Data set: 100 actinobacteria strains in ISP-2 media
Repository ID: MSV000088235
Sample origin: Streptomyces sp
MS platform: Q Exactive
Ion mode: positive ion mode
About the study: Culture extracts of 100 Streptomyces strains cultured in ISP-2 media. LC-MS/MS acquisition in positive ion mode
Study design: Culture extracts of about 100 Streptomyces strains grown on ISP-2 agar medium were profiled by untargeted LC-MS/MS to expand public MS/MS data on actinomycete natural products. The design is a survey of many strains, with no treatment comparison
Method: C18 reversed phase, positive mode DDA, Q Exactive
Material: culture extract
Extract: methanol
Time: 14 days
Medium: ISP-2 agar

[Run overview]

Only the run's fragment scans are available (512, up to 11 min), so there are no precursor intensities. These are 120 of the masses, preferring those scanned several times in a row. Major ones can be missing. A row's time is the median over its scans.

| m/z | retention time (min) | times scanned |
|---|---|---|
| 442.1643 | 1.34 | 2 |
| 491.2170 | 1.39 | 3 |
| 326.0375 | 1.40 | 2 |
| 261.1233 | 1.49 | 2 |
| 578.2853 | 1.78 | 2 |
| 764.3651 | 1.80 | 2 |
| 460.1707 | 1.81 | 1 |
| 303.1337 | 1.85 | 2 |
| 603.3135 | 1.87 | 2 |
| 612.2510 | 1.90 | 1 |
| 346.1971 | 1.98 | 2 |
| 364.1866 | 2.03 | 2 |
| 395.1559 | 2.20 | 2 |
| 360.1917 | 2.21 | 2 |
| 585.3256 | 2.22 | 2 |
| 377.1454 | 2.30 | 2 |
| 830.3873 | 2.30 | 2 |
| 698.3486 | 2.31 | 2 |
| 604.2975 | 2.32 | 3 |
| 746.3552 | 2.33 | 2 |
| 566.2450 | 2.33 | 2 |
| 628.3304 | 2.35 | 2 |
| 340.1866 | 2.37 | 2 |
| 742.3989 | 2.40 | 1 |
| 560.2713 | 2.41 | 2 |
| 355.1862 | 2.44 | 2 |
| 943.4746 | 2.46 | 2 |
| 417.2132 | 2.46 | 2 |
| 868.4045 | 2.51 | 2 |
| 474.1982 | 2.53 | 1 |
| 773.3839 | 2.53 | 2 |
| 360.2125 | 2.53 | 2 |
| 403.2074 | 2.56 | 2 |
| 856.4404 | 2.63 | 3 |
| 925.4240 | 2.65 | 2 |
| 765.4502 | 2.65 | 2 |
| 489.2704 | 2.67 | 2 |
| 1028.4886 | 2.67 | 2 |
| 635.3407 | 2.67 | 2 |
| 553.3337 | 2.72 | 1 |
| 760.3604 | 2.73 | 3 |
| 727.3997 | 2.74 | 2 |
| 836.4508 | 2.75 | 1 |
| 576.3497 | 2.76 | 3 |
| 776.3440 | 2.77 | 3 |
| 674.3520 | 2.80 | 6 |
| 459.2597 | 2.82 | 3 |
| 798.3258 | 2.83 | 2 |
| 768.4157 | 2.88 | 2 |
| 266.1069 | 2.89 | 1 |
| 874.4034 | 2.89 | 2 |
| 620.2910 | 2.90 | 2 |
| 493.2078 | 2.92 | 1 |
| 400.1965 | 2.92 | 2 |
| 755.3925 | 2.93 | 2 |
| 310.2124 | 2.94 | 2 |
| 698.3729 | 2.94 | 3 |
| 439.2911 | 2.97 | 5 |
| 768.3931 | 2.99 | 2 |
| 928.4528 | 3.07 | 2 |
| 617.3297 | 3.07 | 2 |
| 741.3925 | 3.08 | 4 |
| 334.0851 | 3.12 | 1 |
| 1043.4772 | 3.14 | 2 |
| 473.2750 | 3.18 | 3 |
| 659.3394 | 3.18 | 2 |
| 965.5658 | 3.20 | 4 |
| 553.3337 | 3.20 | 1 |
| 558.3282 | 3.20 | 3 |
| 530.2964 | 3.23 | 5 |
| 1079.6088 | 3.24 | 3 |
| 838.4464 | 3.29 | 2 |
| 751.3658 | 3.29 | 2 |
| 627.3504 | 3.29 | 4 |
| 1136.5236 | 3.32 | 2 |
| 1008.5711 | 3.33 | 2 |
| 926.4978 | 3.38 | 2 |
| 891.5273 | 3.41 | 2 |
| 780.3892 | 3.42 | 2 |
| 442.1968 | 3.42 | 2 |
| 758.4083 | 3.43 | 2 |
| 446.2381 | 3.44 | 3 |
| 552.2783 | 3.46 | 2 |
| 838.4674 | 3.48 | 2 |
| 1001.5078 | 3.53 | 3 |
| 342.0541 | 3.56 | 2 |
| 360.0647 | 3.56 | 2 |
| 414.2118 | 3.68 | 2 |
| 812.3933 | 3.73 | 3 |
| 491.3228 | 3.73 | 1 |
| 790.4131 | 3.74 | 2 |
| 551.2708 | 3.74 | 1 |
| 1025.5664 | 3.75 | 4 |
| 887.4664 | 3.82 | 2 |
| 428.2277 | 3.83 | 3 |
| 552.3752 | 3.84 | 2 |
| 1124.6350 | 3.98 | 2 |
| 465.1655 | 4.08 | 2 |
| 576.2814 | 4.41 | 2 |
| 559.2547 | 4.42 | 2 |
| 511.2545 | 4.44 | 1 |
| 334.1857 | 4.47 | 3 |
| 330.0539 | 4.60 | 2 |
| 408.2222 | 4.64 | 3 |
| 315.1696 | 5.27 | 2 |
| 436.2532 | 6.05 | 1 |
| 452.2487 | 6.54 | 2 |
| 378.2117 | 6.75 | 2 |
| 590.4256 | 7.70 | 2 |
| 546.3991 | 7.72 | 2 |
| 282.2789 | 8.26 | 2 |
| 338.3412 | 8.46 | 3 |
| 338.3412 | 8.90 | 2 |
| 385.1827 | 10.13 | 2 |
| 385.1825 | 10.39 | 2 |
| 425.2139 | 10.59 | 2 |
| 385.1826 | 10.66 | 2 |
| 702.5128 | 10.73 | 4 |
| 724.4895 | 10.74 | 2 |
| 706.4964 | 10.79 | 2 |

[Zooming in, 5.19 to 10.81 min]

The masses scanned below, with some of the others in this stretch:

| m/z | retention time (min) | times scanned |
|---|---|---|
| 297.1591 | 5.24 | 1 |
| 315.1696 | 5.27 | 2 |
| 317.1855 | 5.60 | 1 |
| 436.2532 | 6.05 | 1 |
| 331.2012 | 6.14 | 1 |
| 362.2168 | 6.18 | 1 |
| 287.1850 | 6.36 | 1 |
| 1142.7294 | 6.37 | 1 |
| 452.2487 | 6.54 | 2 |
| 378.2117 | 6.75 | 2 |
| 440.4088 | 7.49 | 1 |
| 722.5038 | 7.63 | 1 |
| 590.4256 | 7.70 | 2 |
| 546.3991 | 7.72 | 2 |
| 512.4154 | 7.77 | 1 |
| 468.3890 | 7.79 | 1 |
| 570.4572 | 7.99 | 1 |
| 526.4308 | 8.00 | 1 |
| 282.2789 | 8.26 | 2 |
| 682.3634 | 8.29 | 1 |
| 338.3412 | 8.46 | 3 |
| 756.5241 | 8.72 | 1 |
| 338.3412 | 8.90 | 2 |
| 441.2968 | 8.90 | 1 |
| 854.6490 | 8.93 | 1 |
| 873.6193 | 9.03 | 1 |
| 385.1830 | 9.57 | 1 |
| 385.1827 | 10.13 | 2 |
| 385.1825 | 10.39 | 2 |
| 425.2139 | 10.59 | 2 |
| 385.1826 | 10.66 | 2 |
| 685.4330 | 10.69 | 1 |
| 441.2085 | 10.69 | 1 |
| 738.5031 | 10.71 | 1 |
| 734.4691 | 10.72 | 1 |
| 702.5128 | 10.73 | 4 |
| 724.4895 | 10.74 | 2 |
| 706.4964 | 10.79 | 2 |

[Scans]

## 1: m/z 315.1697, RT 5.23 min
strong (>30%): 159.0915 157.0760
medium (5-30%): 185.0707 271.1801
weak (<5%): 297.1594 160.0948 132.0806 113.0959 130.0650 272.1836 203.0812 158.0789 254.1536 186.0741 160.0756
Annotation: C18H23N2O3+; most likely C18H22N2O3 as [M+H]+. No structure assigned.
Peak formulas, by exact mass: 157.0760 C10H9N2+; 159.0915 C10H11N2+; 185.0707 C11H9N2O+; 271.1801 C17H23N2O+; 297.1594 C18H21N2O2+

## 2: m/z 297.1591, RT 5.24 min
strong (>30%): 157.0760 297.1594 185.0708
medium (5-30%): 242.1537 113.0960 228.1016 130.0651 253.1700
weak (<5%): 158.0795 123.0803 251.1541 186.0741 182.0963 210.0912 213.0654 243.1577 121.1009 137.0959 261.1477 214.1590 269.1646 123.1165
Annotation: Elutes with scan 1, and together they fit one molecule, C18H22N2O3, as [M+H]+ there and [M+H-H2O]+ here. So this ion is probably C18H21N2O2+.
Peak formulas, by exact mass: 113.0960 C7H13O+; 123.0803 C8H11O+; 130.0651 C9H8N+; 157.0760 C10H9N2+; 185.0708 C11H9N2O+; 228.1016 C14H14NO2+; 242.1537 C16H20NO+; 253.1700 C17H21N2+; 297.1594 C18H21N2O2+ (precursor)

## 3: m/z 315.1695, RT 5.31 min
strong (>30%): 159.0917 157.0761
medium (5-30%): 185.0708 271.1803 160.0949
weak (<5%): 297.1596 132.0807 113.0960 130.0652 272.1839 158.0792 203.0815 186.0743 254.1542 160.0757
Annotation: C18H23N2O3+; most likely C18H22N2O3 as [M+H]+. No structure assigned.
Peak formulas, by exact mass: 157.0761 C10H9N2+; 159.0917 C10H11N2+; 185.0708 C11H9N2O+; 271.1803 C17H23N2O+

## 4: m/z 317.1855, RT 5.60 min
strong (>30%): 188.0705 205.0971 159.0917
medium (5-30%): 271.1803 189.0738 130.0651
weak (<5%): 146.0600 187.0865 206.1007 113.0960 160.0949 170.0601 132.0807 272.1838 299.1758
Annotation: C18H25N2O3+; most likely C18H24N2O3 as [M+H]+. No structure assigned. Class: Carboxylic acids and derivatives.
Peak formulas, by exact mass: 130.0651 C9H8N+; 146.0600 C9H8NO+; 159.0917 C10H11N2+; 187.0865 C11H11N2O+; 188.0705 C11H10NO2+; 205.0971 C11H13N2O2+; 271.1803 C17H23N2O+

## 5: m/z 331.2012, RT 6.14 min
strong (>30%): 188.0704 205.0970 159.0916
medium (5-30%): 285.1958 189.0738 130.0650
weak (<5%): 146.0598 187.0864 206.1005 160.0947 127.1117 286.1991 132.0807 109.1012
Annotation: Putatively Trp-C8:0 (C19H26N2O3, [M+H]+): CCCCCCCC(=O)NC(Cc1c[nH]c2ccccc12)C(=O)O.
Peak formulas, by exact mass: 109.1012 C8H13+; 127.1117 C8H15O+ from *C(=O)CCCCCCC; 130.0650 C9H8N+ indolylmethyl (quinolinium); 132.0807 C9H10N+ from *Cc1c[nH]c2ccccc12; 146.0598 C9H8NO+; 159.0916 C10H11N2+ tryptophan immonium; 187.0864 C11H11N2O+; 188.0704 C11H10NO2+ from *C(Cc1c[nH]c2ccccc12)C(=O)O; 205.0970 C11H13N2O2+ from *NC(Cc1c[nH]c2ccccc12)C(=O)O; 285.1958 C18H25N2O+

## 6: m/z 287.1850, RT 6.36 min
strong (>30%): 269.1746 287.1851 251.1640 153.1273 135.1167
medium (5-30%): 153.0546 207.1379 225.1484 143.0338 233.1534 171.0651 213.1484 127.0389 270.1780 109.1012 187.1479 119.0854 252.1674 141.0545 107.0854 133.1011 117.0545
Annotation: C15H27O5+; most likely C15H26O5 as [M+H]+. No structure assigned.
Peak formulas, by exact mass: 107.0854 C8H11+; 109.1012 C8H13+; 117.0545 C5H9O3+; 119.0854 C9H11+; 127.0389 C6H7O3+; 133.1011 C10H13+; 135.1167 C10H15+; 141.0545 C7H9O3+; 143.0338 C6H7O4+; 153.0546 C8H9O3+; 153.1273 C10H17O+; 171.0651 C8H11O4+; 187.1479 C14H19+; 207.1379 C13H19O2+; 213.1484 C12H21O3+; 225.1484 C13H21O3+; 233.1534 C15H21O2+; 251.1640 C15H23O3+; 269.1746 C15H25O4+; 287.1851 C15H27O5+ (precursor)

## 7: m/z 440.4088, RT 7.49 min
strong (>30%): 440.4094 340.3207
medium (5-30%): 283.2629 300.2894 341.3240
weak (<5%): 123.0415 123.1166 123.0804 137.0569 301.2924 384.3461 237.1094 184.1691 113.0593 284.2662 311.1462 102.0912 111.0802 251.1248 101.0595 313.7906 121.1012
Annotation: C27H54NO3+; most likely C27H53NO3 as [M+H]+. No structure assigned. Class: Fatty Acyls.
Candidates for C27H53NO3 [M+H]+, with the chance of each: CCCCCCCCCCCCCCCC(=O)OCCN1C(C)(C)CC(O)CC1(C)C (in silico) 21%; not listed 79%
Peak formulas, by exact mass: 283.2629 C18H35O2+; 300.2894 C18H38NO2+; 340.3207 C21H42NO2+; 440.4094 C27H54NO3+ (precursor)

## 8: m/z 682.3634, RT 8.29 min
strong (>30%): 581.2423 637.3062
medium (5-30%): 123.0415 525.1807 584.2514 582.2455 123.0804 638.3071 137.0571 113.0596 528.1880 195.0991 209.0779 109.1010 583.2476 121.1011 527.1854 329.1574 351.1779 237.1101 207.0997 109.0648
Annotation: C37H45FN9O3+ fits the precursor's mass; [M+H]+ of C37H44FN9O3. Structure not assigned.
Peak formulas, by exact mass: 109.0648 C7H9O+; 109.1010 C8H13+; 113.0596 C6H9O2+; 121.1011 C9H13+; 123.0804 C8H11O+; 209.0779 C7H9N6O2+; 525.1807 C27H22FN8O3+; 528.1880 C26H23FN9O3+; 581.2423 C31H30FN8O3+; 584.2514 C30H31FN9O3+; 637.3062 C35H38FN8O3+

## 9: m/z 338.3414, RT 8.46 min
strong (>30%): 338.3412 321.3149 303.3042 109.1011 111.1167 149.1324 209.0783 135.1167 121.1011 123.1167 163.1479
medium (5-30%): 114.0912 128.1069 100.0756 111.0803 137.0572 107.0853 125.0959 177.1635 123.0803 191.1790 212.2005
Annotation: C22H43NO, [M+H]+: FA 22:1 amide or an isomer (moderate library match). Belongs to fatty acid amide.
Peak formulas, by exact mass: 100.0756 C5H10NO+; 107.0853 C8H11+; 109.1011 C8H13+; 111.1167 C8H15+; 114.0912 C6H12NO+; 121.1011 C9H13+; 123.1167 C9H15+; 125.0959 C8H13O+; 128.1069 C7H14NO+; 135.1167 C10H15+; 149.1324 C11H17+; 163.1479 C12H19+; 177.1635 C13H21+; 212.2005 C13H26NO+; 303.3042 C22H39+; 321.3149 C22H41O+; 338.3412 C22H44NO+ (precursor)

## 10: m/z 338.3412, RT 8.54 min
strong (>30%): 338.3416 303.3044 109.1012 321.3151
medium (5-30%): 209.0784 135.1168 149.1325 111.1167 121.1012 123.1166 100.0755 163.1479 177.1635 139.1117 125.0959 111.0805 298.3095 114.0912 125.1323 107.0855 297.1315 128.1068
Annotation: Level 3: C22H43NO | [M+H]+ | FA 22:1 amide or isomer. Class: fatty acid amide.
Peak formulas, by exact mass: 100.0755 C5H10NO+; 107.0855 C8H11+; 109.1012 C8H13+; 111.1167 C8H15+; 114.0912 C6H12NO+; 121.1012 C9H13+; 123.1166 C9H15+; 125.0959 C8H13O+; 128.1068 C7H14NO+; 135.1168 C10H15+; 139.1117 C9H15O+; 149.1325 C11H17+; 163.1479 C12H19+; 177.1635 C13H21+; 303.3044 C22H39+; 321.3151 C22H41O+; 338.3416 C22H44NO+ (precursor)

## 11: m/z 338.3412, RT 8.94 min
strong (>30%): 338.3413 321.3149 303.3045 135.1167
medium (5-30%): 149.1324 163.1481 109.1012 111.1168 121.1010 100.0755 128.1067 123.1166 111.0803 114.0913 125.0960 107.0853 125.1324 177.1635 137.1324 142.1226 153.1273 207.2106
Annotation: C22H43NO, [M+H]+: FA 22:1 amide or an isomer (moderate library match). Belongs to fatty acid amide.
Peak formulas, by exact mass: 109.1012 C8H13+; 111.1168 C8H15+; 114.0913 C6H12NO+; 121.1010 C9H13+; 123.1166 C9H15+; 125.1324 C9H17+; 128.1067 C7H14NO+; 135.1167 C10H15+; 137.1324 C10H17+; 142.1226 C8H16NO+; 149.1324 C11H17+; 153.1273 C10H17O+; 163.1481 C12H19+; 177.1635 C13H21+; 207.2106 C15H27+; 303.3045 C22H39+; 321.3149 C22H41O+; 338.3413 C22H44NO+ (precursor)

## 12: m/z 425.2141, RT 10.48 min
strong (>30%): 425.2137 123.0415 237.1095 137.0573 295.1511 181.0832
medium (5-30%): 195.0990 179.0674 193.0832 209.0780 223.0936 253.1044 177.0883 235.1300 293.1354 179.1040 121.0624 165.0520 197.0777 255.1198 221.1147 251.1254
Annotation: C20H34NaO8+; most likely C20H34O8 as [M+Na]+. No structure assigned.
Peak formulas, by exact mass: 121.0624 C6H10NaO+; 123.0415 C5H8NaO2+; 137.0573 C6H10NaO2+; 165.0520 C7H10NaO3+; 177.0883 C9H14NaO2+; 179.0674 C8H12NaO3+; 179.1040 C9H16NaO2+; 181.0832 C8H14NaO3+; 193.0832 C9H14NaO3+; 195.0990 C9H16NaO3+; 197.0777 C8H14NaO4+; 209.0780 C9H14NaO4+; 221.1147 C11H18NaO3+; 223.0936 C10H16NaO4+; 235.1300 C12H20NaO3+; 237.1095 C11H18NaO4+; 251.1254 C12H20NaO4+; 253.1044 C11H18NaO5+; 255.1198 C11H20NaO5+; 293.1354 C14H22NaO5+; 295.1511 C14H24NaO5+; 425.2137 C20H34NaO8+ (precursor)

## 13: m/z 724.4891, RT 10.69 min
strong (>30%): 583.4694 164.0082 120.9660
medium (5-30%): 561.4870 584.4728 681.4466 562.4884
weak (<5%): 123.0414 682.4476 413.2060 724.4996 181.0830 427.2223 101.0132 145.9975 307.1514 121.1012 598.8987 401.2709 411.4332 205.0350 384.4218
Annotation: C38H72NNaO8P+; most likely C38H72NO8P as [M+Na]+. No structure assigned. Class: Glycerophospholipids.
Peak formulas, by exact mass: 123.0414 C5H8NaO2+; 164.0082 C2H8NNaO4P+; 413.2060 C19H35NaO6P+; 583.4694 C36H64NaO4+; 681.4466 C36H67NaO8P+

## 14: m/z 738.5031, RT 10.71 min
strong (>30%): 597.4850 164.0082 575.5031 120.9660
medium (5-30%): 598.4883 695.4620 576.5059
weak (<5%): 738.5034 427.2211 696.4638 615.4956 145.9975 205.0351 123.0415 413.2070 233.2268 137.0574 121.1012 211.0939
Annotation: C39H74NNaO8P+; most likely C39H74NO8P as [M+Na]+. No structure assigned. Class: Glycerophospholipids.
Peak formulas, by exact mass: 164.0082 C2H8NNaO4P+; 427.2211 C20H37NaO6P+; 597.4850 C37H66NaO4+; 695.4620 C37H69NaO8P+; 738.5034 C39H74NNaO8P+ (precursor)

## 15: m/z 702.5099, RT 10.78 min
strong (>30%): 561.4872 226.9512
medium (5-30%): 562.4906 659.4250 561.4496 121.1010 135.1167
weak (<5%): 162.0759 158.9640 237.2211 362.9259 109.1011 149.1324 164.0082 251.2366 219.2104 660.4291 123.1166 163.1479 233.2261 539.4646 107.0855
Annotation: PE 33:2, C38H72NO8P, [M+H]+; phosphatidylethanolamine by its class-specific fragments.
Peak formulas, by exact mass: 121.1010 C9H13+; 135.1167 C10H15+; 162.0759 C6H12NO4+; 561.4496 C35H61O5+; 561.4872 C36H65O4+

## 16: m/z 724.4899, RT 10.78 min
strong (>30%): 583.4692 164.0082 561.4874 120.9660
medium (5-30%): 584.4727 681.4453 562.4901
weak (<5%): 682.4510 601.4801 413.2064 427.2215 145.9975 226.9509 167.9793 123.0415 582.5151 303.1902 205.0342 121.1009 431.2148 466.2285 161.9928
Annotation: C38H72NNaO8P+; most likely C38H72NO8P as [M+Na]+. No structure assigned. Class: Glycerophospholipids.
Peak formulas, by exact mass: 164.0082 C2H8NNaO4P+; 583.4692 C36H64NaO4+; 681.4453 C36H67NaO8P+

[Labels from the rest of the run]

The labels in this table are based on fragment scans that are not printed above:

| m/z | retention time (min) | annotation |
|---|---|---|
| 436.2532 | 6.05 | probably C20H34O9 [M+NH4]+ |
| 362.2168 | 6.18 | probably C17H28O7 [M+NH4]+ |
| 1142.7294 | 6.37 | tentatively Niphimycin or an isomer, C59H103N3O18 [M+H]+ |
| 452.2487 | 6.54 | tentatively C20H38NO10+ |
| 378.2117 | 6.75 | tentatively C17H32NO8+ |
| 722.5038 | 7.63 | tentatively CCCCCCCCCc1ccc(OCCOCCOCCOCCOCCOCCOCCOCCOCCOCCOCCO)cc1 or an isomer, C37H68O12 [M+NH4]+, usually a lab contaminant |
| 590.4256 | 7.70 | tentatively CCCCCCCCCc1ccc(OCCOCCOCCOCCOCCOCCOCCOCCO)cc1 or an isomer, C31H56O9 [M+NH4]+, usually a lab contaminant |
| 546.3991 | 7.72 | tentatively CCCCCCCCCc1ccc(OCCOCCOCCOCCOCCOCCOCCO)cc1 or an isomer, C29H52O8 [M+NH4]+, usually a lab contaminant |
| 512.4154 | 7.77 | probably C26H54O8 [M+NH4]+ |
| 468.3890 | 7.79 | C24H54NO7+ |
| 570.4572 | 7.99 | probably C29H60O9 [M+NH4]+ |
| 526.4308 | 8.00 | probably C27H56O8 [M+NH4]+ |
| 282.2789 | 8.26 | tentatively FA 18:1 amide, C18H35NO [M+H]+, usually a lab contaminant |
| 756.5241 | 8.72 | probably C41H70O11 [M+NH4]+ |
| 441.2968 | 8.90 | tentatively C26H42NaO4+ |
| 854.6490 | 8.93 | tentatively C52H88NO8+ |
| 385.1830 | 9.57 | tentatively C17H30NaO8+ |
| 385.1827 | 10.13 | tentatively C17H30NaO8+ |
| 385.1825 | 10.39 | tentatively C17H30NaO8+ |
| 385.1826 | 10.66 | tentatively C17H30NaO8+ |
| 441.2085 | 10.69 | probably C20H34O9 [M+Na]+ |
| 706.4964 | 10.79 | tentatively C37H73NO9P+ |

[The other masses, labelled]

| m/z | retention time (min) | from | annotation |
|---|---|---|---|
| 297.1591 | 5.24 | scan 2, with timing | probably [M+H-H2O]+ of the molecule that gives 315.1696 (C18H22N2O3) |
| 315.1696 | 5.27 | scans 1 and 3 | probably C18H22N2O3 [M+H]+ |
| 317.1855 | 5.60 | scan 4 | probably C18H24N2O3 [M+H]+ |
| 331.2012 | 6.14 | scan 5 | putatively Trp-C8:0, C19H26N2O3 [M+H]+ |
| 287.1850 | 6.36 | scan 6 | probably C15H26O5 [M+H]+ |
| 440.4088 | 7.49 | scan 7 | probably C27H53NO3 [M+H]+ |
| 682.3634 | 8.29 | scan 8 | probably C37H44FN9O3 [M+H]+ |
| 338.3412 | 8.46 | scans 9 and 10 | tentatively FA 22:1 amide or an isomer, C22H43NO [M+H]+, usually a lab contaminant |
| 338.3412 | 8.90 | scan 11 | tentatively FA 22:1 amide or an isomer, C22H43NO [M+H]+, usually a lab contaminant |
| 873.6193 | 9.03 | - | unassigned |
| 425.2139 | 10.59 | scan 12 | probably C20H34O8 [M+Na]+ |
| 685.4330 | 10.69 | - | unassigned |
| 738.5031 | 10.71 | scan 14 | probably C39H74NO8P [M+Na]+ |
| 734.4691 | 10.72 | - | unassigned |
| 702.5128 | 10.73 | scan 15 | PE 33:2, C38H72NO8P [M+H]+ |
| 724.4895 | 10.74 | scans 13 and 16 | probably C38H72NO8P [M+Na]+ |

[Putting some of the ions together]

- At 5.27 min, 2 masses probably come from one molecule, C18H22N2O3: 315.1696 [M+H]+ and 297.1591 [M+H-H2O]+.